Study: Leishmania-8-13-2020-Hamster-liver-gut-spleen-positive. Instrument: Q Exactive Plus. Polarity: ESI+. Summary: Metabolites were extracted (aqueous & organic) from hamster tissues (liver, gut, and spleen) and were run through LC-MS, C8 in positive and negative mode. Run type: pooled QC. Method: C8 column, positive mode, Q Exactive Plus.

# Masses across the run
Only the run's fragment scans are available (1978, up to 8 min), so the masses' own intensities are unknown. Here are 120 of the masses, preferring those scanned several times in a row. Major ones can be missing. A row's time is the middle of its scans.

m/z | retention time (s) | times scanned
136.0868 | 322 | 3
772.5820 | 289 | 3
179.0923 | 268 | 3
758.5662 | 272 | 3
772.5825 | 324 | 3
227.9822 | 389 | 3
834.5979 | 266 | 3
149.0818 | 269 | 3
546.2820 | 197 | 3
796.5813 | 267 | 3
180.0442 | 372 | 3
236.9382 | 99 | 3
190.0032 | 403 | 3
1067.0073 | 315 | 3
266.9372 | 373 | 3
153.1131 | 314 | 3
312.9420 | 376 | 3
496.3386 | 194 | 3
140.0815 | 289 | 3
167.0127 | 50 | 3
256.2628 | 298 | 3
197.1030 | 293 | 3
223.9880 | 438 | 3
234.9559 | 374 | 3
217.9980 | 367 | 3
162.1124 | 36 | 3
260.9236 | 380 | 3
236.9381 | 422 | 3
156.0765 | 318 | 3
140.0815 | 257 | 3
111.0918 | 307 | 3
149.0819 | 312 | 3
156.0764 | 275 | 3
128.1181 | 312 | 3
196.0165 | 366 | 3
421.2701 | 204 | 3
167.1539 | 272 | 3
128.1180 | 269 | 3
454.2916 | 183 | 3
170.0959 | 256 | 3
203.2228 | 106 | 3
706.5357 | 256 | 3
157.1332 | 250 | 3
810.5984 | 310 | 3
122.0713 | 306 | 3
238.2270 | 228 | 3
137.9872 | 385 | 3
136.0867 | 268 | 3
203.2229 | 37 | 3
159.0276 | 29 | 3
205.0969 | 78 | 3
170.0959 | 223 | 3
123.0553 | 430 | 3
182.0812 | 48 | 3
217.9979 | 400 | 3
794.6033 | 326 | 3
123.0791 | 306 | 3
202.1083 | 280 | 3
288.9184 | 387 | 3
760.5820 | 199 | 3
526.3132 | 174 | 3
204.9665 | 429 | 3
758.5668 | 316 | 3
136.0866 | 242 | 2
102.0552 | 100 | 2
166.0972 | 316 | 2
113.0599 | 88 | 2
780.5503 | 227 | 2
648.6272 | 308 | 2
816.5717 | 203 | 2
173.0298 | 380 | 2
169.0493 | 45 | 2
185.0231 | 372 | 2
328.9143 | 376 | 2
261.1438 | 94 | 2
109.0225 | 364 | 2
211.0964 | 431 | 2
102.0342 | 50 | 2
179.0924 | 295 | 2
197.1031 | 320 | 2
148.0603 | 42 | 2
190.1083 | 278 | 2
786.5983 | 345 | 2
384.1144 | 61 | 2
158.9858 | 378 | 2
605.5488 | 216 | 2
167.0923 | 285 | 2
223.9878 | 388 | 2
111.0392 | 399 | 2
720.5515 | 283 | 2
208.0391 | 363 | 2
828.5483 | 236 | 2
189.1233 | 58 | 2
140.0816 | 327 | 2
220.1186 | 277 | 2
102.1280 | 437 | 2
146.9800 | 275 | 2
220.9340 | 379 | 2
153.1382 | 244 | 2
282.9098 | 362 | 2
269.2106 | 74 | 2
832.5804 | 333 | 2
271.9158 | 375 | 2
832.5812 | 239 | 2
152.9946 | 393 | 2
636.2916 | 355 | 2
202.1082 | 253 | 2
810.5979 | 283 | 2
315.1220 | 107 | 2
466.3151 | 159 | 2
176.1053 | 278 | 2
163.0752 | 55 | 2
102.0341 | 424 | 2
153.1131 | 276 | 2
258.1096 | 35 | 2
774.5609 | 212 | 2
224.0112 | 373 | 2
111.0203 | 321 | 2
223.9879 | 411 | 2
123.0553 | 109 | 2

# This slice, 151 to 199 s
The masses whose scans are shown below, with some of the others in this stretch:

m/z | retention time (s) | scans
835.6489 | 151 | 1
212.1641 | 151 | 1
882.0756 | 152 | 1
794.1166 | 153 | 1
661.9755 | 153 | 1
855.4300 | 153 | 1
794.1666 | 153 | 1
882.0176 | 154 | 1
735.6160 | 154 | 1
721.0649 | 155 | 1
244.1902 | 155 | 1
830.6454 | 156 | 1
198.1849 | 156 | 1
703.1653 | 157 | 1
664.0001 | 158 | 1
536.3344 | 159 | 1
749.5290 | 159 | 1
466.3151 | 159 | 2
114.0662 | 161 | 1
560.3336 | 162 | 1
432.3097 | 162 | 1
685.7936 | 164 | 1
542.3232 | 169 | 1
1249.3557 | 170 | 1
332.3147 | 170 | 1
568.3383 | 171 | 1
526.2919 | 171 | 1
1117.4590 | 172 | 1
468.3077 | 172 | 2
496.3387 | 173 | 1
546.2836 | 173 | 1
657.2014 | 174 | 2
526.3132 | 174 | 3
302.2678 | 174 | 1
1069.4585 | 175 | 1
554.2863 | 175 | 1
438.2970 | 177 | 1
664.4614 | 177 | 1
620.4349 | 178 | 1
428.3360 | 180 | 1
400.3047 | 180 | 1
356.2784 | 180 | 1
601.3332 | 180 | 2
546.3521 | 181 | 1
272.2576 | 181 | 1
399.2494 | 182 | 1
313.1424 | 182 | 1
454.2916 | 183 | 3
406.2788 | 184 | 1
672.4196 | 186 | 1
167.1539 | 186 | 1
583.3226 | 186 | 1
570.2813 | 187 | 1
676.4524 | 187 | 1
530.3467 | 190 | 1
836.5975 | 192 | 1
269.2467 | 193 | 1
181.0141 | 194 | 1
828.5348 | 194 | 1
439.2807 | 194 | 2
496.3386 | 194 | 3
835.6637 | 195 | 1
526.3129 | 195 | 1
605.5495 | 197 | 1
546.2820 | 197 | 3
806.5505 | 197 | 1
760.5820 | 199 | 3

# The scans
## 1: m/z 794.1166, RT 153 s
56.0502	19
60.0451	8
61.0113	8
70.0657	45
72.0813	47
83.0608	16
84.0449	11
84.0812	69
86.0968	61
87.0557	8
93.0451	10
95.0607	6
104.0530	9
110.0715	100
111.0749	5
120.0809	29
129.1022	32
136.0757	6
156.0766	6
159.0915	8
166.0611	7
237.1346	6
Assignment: Low-mass fragments fit 159.0915 C10H11N2+, 156.0766 C6H10N3O2+, 120.0809 C8H10N+, 110.0715 C5H8N3+, 95.0607 C5H7N2+, 93.0451 C5H5N2+, 87.0557 C3H7N2O+, 86.0968 C5H12N+, 84.0812 C5H10N+, 84.0449 C4H6NO+, 83.0608 C4H7N2+, 72.0813 C4H10N+, 70.0657 C4H8N+, 60.0451 C2H6NO+, 56.0502 C3H6N+. No formula scored well. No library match.

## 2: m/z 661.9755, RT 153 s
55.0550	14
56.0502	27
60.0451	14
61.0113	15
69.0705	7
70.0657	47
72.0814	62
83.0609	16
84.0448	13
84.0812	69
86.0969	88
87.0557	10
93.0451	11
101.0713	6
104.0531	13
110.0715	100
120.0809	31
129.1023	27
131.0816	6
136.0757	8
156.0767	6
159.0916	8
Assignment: Low-mass fragments fit 159.0916 C10H11N2+, 156.0767 C6H10N3O2+, 131.0816 C5H11N2O2+, 120.0809 C8H10N+, 110.0715 C5H8N3+, 101.0713 C4H9N2O+, 93.0451 C5H5N2+, 87.0557 C3H7N2O+, 86.0969 C5H12N+, 84.0812 C5H10N+, 84.0448 C4H6NO+, 83.0609 C4H7N2+, 72.0814 C4H10N+, 70.0657 C4H8N+, 69.0705 C5H9+, 60.0451 C2H6NO+, 56.0502 C3H6N+, 55.0550 C4H7+. No formula scored well. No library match.

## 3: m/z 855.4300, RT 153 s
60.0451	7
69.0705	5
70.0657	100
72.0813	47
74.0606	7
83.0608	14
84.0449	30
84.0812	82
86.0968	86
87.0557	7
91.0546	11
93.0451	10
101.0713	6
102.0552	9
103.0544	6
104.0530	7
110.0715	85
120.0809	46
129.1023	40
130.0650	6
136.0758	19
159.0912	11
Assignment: Low-mass fragments fit 130.0650 C9H8N+, 120.0809 C8H10N+, 110.0715 C5H8N3+, 103.0544 C8H7+, 102.0552 C4H8NO2+, 101.0713 C4H9N2O+, 93.0451 C5H5N2+, 91.0546 C7H7+, 87.0557 C3H7N2O+, 86.0968 C5H12N+, 84.0812 C5H10N+, 84.0449 C4H6NO+, 83.0608 C4H7N2+, 74.0606 C3H8NO+, 72.0813 C4H10N+, 70.0657 C4H8N+, 69.0705 C5H9+, 60.0451 C2H6NO+. No formula scored well. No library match.

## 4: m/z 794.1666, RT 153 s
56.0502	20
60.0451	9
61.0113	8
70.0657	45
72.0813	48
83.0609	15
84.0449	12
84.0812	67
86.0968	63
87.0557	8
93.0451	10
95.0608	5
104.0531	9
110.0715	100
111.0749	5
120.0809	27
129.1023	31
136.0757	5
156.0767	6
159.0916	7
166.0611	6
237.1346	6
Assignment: Low-mass fragments fit 159.0916 C10H11N2+, 156.0767 C6H10N3O2+, 120.0809 C8H10N+, 110.0715 C5H8N3+, 95.0608 C5H7N2+, 93.0451 C5H5N2+, 87.0557 C3H7N2O+, 86.0968 C5H12N+, 84.0812 C5H10N+, 84.0449 C4H6NO+, 83.0609 C4H7N2+, 72.0813 C4H10N+, 70.0657 C4H8N+, 60.0451 C2H6NO+, 56.0502 C3H6N+. No formula scored well. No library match.

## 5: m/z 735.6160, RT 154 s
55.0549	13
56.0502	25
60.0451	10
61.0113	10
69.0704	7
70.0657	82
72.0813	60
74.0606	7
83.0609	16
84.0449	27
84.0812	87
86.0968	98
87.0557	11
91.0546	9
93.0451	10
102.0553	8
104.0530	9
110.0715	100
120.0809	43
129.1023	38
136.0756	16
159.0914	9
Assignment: Low-mass fragments fit 159.0914 C10H11N2+, 120.0809 C8H10N+, 110.0715 C5H8N3+, 102.0553 C4H8NO2+, 93.0451 C5H5N2+, 91.0546 C7H7+, 87.0557 C3H7N2O+, 86.0968 C5H12N+, 84.0812 C5H10N+, 84.0449 C4H6NO+, 83.0609 C4H7N2+, 74.0606 C3H8NO+, 72.0813 C4H10N+, 70.0657 C4H8N+, 69.0704 C5H9+, 60.0451 C2H6NO+, 56.0502 C3H6N+, 55.0549 C4H7+. No formula scored well. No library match.

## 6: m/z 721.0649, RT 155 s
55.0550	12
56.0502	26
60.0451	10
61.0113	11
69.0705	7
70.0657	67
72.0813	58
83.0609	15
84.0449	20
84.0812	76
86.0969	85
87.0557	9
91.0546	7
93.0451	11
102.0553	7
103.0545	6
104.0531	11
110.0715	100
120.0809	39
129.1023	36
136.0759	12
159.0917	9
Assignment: Low-mass fragments fit 159.0917 C10H11N2+, 120.0809 C8H10N+, 110.0715 C5H8N3+, 103.0545 C8H7+, 102.0553 C4H8NO2+, 93.0451 C5H5N2+, 91.0546 C7H7+, 87.0557 C3H7N2O+, 86.0969 C5H12N+, 84.0812 C5H10N+, 84.0449 C4H6NO+, 83.0609 C4H7N2+, 72.0813 C4H10N+, 70.0657 C4H8N+, 69.0705 C5H9+, 60.0451 C2H6NO+, 56.0502 C3H6N+, 55.0550 C4H7+. No formula scored well. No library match.

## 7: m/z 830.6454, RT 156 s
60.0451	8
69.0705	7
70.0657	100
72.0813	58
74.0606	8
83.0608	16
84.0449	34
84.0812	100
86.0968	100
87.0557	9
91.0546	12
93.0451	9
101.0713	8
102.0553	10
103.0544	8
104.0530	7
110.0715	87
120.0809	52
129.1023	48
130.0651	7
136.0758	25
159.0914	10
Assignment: Low-mass fragments fit 159.0914 C10H11N2+, 130.0651 C9H8N+, 120.0809 C8H10N+, 110.0715 C5H8N3+, 103.0544 C8H7+, 102.0553 C4H8NO2+, 101.0713 C4H9N2O+, 93.0451 C5H5N2+, 91.0546 C7H7+, 87.0557 C3H7N2O+, 86.0968 C5H12N+, 84.0812 C5H10N+, 84.0449 C4H6NO+, 83.0608 C4H7N2+, 74.0606 C3H8NO+, 72.0813 C4H10N+, 70.0657 C4H8N+, 69.0705 C5H9+, 60.0451 C2H6NO+. No formula scored well. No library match.

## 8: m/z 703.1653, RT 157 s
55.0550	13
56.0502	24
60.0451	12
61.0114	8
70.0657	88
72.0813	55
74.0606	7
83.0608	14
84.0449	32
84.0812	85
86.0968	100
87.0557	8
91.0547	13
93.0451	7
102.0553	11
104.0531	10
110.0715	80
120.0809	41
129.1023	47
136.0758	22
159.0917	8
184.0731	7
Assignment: Low-mass fragments fit 159.0917 C10H11N2+, 120.0809 C8H10N+, 110.0715 C5H8N3+, 102.0553 C4H8NO2+, 93.0451 C5H5N2+, 91.0547 C7H7+, 87.0557 C3H7N2O+, 86.0968 C5H12N+, 84.0812 C5H10N+, 84.0449 C4H6NO+, 83.0608 C4H7N2+, 74.0606 C3H8NO+, 72.0813 C4H10N+, 70.0657 C4H8N+, 60.0451 C2H6NO+, 56.0502 C3H6N+, 55.0550 C4H7+. No formula scored well. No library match.

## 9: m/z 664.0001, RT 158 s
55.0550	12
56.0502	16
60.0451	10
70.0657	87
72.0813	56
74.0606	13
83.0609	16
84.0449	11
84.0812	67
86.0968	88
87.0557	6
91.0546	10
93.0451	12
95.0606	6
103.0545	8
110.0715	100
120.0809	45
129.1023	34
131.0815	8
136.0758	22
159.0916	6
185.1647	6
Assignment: Low-mass fragments fit 159.0916 C10H11N2+, 131.0815 C5H11N2O2+, 120.0809 C8H10N+, 110.0715 C5H8N3+, 103.0545 C8H7+, 95.0606 C5H7N2+, 93.0451 C5H5N2+, 91.0546 C7H7+, 87.0557 C3H7N2O+, 86.0968 C5H12N+, 84.0812 C5H10N+, 84.0449 C4H6NO+, 83.0609 C4H7N2+, 74.0606 C3H8NO+, 72.0813 C4H10N+, 70.0657 C4H8N+, 60.0451 C2H6NO+, 56.0502 C3H6N+, 55.0550 C4H7+. No formula scored well. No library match.

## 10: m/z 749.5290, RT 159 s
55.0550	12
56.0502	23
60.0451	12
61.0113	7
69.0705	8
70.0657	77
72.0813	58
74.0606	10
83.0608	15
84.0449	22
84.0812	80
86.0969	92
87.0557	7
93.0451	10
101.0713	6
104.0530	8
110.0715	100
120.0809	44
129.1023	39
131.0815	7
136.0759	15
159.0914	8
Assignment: Low-mass fragments fit 159.0914 C10H11N2+, 131.0815 C5H11N2O2+, 120.0809 C8H10N+, 110.0715 C5H8N3+, 101.0713 C4H9N2O+, 93.0451 C5H5N2+, 87.0557 C3H7N2O+, 86.0969 C5H12N+, 84.0812 C5H10N+, 84.0449 C4H6NO+, 83.0608 C4H7N2+, 74.0606 C3H8NO+, 72.0813 C4H10N+, 70.0657 C4H8N+, 69.0705 C5H9+, 60.0451 C2H6NO+, 56.0502 C3H6N+, 55.0550 C4H7+. No formula scored well. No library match.

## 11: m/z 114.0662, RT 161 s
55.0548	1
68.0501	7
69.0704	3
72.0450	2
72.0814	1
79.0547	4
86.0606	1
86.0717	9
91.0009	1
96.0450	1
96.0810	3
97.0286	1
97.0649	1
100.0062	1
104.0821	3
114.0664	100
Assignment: Tentatively Creatinine, CN1CC(=O)NC1=N or a related isomer (C4H7N3O, [M+H]+).

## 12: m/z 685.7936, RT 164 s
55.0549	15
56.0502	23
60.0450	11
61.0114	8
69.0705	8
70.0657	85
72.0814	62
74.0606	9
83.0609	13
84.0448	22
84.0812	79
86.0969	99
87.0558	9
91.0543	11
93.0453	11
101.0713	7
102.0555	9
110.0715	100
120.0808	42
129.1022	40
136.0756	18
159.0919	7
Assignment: Low-mass fragments fit 159.0919 C10H11N2+, 120.0808 C8H10N+, 110.0715 C5H8N3+, 102.0555 C4H8NO2+, 101.0713 C4H9N2O+, 93.0453 C5H5N2+, 91.0543 C7H7+, 87.0558 C3H7N2O+, 86.0969 C5H12N+, 84.0812 C5H10N+, 84.0448 C4H6NO+, 83.0609 C4H7N2+, 74.0606 C3H8NO+, 72.0814 C4H10N+, 70.0657 C4H8N+, 69.0705 C5H9+, 60.0450 C2H6NO+, 56.0502 C3H6N+, 55.0549 C4H7+. No formula scored well. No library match.

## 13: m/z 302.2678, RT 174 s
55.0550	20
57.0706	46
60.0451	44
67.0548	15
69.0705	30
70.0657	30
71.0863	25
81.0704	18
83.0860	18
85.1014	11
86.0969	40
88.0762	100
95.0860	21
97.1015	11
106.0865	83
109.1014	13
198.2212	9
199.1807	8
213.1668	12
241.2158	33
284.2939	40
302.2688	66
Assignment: Ion C17H36NO3+, likely [M+H]+ of C17H35NO3; structure open. (p = 0.87). Likely class: Fatty Acyls. This scan alone may not settle the call.
Candidates for C17H35NO3 [M+H]+, with the chance of each:
N,N-bis(2-hydroxyethyl)tridecanamide, CCCCCCCCCCCCC(=O)N(CCO)CCO: 0.27
none of these: 0.73
Peaks:
302.2688 C17H36NO3+ (precursor)
241.2158 C15H29O2+ (C2H7NO lost)
198.2212 C13H28N+
109.1014 C8H13+
106.0865 C4H12NO2+
97.1015 C7H13+
95.0860 C7H11+
88.0762 C4H10NO+
86.0969 C5H12N+
85.1014 C6H13+
83.0860 C6H11+
81.0704 C6H9+
71.0863 C5H11+
70.0657 C4H8N+
69.0705 C5H9+
67.0548 C5H7+
60.0451 C2H6NO+
57.0706 C4H9+
55.0550 C4H7+

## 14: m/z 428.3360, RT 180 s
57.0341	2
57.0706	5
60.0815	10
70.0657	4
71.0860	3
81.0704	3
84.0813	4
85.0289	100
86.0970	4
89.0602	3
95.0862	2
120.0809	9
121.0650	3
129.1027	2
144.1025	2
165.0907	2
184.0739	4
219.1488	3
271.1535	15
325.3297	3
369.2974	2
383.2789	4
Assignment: CAR 17:1;O, C24H45NO5, [M+H]+; acylcarnitine by its class-specific fragments.
Peaks:
383.2789 C22H39O5+ (C2H7N lost)
271.1535 C14H23O5+
120.0809 C8H10N+
86.0970 C5H12N+
85.0289 C4H5O2+
70.0657 C4H8N+
60.0815 C3H10N+
57.0706 C4H9+

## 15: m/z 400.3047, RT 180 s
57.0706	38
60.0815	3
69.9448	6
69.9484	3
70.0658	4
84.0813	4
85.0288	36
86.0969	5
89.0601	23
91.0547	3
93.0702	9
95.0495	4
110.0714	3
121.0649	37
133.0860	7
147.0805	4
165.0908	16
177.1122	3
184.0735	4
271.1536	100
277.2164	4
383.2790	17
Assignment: Ion formula C22H42NO5+; adduct and structure open. (p = 0.99).
Peaks:
383.2790 C22H39O5+ (NH3 lost)
271.1536 C14H23O5+
165.0908 C10H13O2+
147.0805 C10H11O+
121.0649 C8H9O+
93.0702 C7H9+
85.0288 C4H5O2+
57.0706 C4H9+

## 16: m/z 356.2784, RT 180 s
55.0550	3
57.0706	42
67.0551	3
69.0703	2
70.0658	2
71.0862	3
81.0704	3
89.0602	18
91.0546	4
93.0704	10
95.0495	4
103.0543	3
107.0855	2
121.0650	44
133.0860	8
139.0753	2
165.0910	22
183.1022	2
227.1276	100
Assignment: Ion formula C20H38NO4+; adduct and structure open. (p = 1.00). Likely class: Benzene and substituted derivatives.
Peaks:
227.1276 C12H19O4+
165.0910 C10H13O2+
121.0650 C8H9O+
93.0704 C7H9+
91.0546 C7H7+
57.0706 C4H9+

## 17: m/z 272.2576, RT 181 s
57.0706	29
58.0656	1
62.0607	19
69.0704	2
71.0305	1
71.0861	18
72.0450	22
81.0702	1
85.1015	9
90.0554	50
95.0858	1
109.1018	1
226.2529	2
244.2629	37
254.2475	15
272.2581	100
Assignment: Ion C16H34NO2+, likely [M+H]+ of C16H33NO2; structure open. (p = 0.88).
Peaks:
272.2581 C16H34NO2+ (precursor)
254.2475 C16H32NO+ (H2O lost)
90.0554 C3H8NO2+
85.1015 C6H13+
72.0450 C3H6NO+
71.0861 C5H11+
62.0607 C2H8NO+
57.0706 C4H9+

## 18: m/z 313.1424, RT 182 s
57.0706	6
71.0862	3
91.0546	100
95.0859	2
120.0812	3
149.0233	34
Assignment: Ion formula C19H21O4+; adduct and structure open. (p = 1.00). Likely class: Benzene and substituted derivatives.
Peaks:
149.0233 C8H5O3+
91.0546 C7H7+
57.0706 C4H9+

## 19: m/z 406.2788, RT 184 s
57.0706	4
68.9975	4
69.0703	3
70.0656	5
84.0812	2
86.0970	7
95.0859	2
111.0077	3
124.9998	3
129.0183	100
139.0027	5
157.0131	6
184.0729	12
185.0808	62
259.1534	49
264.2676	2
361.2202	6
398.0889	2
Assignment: Ion C20H40NO7+, likely [M+NH4]+ of C20H36O7; structure open. (p = 0.98). Likely class: Carboxylic acids and derivatives.
Candidates for C20H36O7 [M+NH4]+, with the chance of each:
CCCCCCOC(=O)C(O)(CC(=O)OCCCC)CC(=O)OCCCC: 0.28
CCCCCCOC(=O)CC(O)(CC(=O)OCCCC)C(=O)OCCCC (in silico): 0.15
tributyl 2-ethoxypropane-1,2,3-tricarboxylate, CCCCOC(=O)CC(CC(=O)OCCCC)(OCC)C(=O)OCCCC: 0.04
none of these: 0.53
Peaks:
259.1534 C13H23O5+
185.0808 C9H13O4+
157.0131 C6H5O5+
129.0183 C5H5O4+
68.9975 C3HO2+
57.0706 C4H9+

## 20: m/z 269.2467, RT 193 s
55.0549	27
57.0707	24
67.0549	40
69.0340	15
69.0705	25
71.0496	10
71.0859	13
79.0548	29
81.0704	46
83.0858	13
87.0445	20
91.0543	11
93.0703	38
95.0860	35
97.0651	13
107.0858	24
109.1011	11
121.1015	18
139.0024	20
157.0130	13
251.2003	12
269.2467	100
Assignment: Ion formula C17H33O2+; adduct and structure open. (p = 1.00).
Peaks:
269.2467 C17H33O2+ (precursor)
121.1015 C9H13+
109.1011 C8H13+
107.0858 C8H11+
97.0651 C6H9O+
95.0860 C7H11+
93.0703 C7H9+
91.0543 C7H7+
87.0445 C4H7O2+
83.0858 C6H11+
81.0704 C6H9+
79.0548 C6H7+
71.0859 C5H11+
71.0496 C4H7O+
69.0705 C5H9+
69.0340 C4H5O+
67.0549 C5H7+
57.0707 C4H9+
55.0549 C4H7+

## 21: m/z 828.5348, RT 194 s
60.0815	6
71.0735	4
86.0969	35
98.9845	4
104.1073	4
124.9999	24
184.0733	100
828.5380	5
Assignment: Ion formula C42H80NNaO11P+; adduct and structure open. (p = 0.92). Likely class: Glycerophospholipids. Another ion of the same compound would help confirm this.
Peaks:
828.5380 C42H80NNaO11P+ (precursor)
86.0969 C5H12N+
60.0815 C3H10N+

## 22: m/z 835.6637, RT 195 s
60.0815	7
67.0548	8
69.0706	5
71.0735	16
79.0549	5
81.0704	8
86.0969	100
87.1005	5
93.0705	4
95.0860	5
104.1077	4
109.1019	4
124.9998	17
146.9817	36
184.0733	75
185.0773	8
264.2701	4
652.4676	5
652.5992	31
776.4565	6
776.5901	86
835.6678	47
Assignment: Ion C47H93N2NaO6P+, likely [M+Na]+ of C47H93N2O6P; structure open. (p = 0.91). Likely class: Sphingolipids.
Peaks:
835.6678 C47H93N2NaO6P+ (precursor)
652.4676 C35H68NNaO6P+
264.2701 C18H34N+
146.9817 C2H5NaO4P+
104.1077 C5H14NO+
95.0860 C7H11+
86.0969 C5H12N+
81.0704 C6H9+
79.0549 C6H7+
69.0706 C5H9+
67.0548 C5H7+
60.0815 C3H10N+

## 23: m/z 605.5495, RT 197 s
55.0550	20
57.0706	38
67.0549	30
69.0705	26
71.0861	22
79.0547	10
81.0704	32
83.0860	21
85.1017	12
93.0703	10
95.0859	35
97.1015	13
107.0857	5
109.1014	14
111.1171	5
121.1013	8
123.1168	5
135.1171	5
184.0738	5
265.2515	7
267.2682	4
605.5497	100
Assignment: Ion formula C39H73O4+; adduct and structure open. (p = 1.00). Likely class: Glycerolipids.
Peaks:
605.5497 C39H73O4+ (precursor)
267.2682 C18H35O+
135.1171 C10H15+
123.1168 C9H15+
121.1013 C9H13+
111.1171 C8H15+
109.1014 C8H13+
107.0857 C8H11+
97.1015 C7H13+
95.0859 C7H11+
93.0703 C7H9+
85.1017 C6H13+
83.0860 C6H11+
81.0704 C6H9+
79.0547 C6H7+
71.0861 C5H11+
69.0705 C5H9+
67.0549 C5H7+
57.0706 C4H9+
55.0550 C4H7+

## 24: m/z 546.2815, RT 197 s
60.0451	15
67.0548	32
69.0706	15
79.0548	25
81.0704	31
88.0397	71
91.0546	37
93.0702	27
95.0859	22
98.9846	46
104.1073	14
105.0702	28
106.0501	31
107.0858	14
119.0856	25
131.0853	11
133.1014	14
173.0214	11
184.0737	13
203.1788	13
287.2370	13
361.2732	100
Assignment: [M+H]+ of LPS 20:4, C26H44NO9P. (p = 0.91).
Peaks:
361.2732 C23H37O3+
287.2370 C20H31O+
184.0737 C5H15NO4P+
173.0214 C3H10O6P+
133.1014 C10H13+
131.0853 C10H11+
119.0856 C9H11+
107.0858 C8H11+
106.0501 C3H8NO3+
105.0702 C8H9+
104.1073 C5H14NO+
98.9846 H4O4P+
95.0859 C7H11+
93.0702 C7H9+
91.0546 C7H7+
88.0397 C3H6NO2+
81.0704 C6H9+
79.0548 C6H7+
69.0706 C5H9+
67.0548 C5H7+
60.0451 C2H6NO+

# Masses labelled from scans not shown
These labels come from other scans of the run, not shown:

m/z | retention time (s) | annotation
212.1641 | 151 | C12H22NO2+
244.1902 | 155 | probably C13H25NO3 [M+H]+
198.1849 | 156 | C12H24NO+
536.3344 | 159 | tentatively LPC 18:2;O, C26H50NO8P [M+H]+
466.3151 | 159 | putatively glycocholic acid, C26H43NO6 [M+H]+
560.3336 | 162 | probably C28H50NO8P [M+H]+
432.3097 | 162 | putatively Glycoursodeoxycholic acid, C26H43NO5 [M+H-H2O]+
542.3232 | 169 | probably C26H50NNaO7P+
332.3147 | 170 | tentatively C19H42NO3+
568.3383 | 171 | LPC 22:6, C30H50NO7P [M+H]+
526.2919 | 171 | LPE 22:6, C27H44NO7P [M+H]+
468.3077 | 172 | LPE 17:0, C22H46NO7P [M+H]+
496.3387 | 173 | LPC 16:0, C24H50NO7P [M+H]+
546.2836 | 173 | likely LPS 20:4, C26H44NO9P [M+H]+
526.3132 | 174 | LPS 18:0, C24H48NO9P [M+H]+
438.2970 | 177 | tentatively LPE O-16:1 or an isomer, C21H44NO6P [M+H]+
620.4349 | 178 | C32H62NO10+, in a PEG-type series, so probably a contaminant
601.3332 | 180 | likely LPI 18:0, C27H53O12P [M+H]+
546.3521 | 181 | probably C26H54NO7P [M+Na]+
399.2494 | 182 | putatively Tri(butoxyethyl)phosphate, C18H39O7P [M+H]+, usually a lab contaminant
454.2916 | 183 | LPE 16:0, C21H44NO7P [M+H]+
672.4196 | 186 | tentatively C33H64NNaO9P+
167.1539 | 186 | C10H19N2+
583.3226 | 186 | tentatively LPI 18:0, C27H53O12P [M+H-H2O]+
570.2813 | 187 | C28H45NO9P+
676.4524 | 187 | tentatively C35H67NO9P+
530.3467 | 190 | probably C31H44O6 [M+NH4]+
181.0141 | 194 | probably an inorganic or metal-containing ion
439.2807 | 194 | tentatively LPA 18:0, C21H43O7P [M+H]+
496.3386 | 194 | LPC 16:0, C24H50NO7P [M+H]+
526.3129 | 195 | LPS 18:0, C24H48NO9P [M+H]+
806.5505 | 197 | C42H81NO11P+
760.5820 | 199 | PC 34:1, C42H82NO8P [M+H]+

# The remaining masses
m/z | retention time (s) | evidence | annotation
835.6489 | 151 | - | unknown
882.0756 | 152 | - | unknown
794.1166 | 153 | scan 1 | unknown
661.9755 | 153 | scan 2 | unknown
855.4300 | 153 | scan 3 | unknown
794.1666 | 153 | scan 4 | unknown
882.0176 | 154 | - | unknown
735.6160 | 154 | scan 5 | unknown
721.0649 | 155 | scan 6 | unknown
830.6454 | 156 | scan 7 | unknown
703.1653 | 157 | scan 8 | unknown
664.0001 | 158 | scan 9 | unknown
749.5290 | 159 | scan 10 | unknown
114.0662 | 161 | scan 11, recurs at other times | tentatively Creatinine or an isomer, C4H7N3O [M+H]+ (perhaps background, or a peak's tail)
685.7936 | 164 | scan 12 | unknown
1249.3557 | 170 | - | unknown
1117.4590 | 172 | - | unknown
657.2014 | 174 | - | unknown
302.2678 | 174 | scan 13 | probably C17H35NO3 [M+H]+
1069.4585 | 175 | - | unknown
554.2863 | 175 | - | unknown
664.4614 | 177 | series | likely an ethoxylated polymer, one of a series 44.026 Da apart in neutral mass
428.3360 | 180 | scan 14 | CAR 17:1;O, C24H45NO5 [M+H]+
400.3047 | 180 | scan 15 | C22H42NO5+
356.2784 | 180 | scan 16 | C20H38NO4+
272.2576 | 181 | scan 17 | probably C16H33NO2 [M+H]+
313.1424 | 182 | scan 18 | C19H21O4+
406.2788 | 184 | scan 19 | probably C20H36O7 [M+NH4]+
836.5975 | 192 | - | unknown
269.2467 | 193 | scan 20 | C17H33O2+
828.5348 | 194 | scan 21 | probably C42H80NNaO11P+
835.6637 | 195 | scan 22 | probably C47H93N2O6P [M+Na]+
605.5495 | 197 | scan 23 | C39H73O4+
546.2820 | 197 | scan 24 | LPS 20:4, C26H44NO9P [M+H]+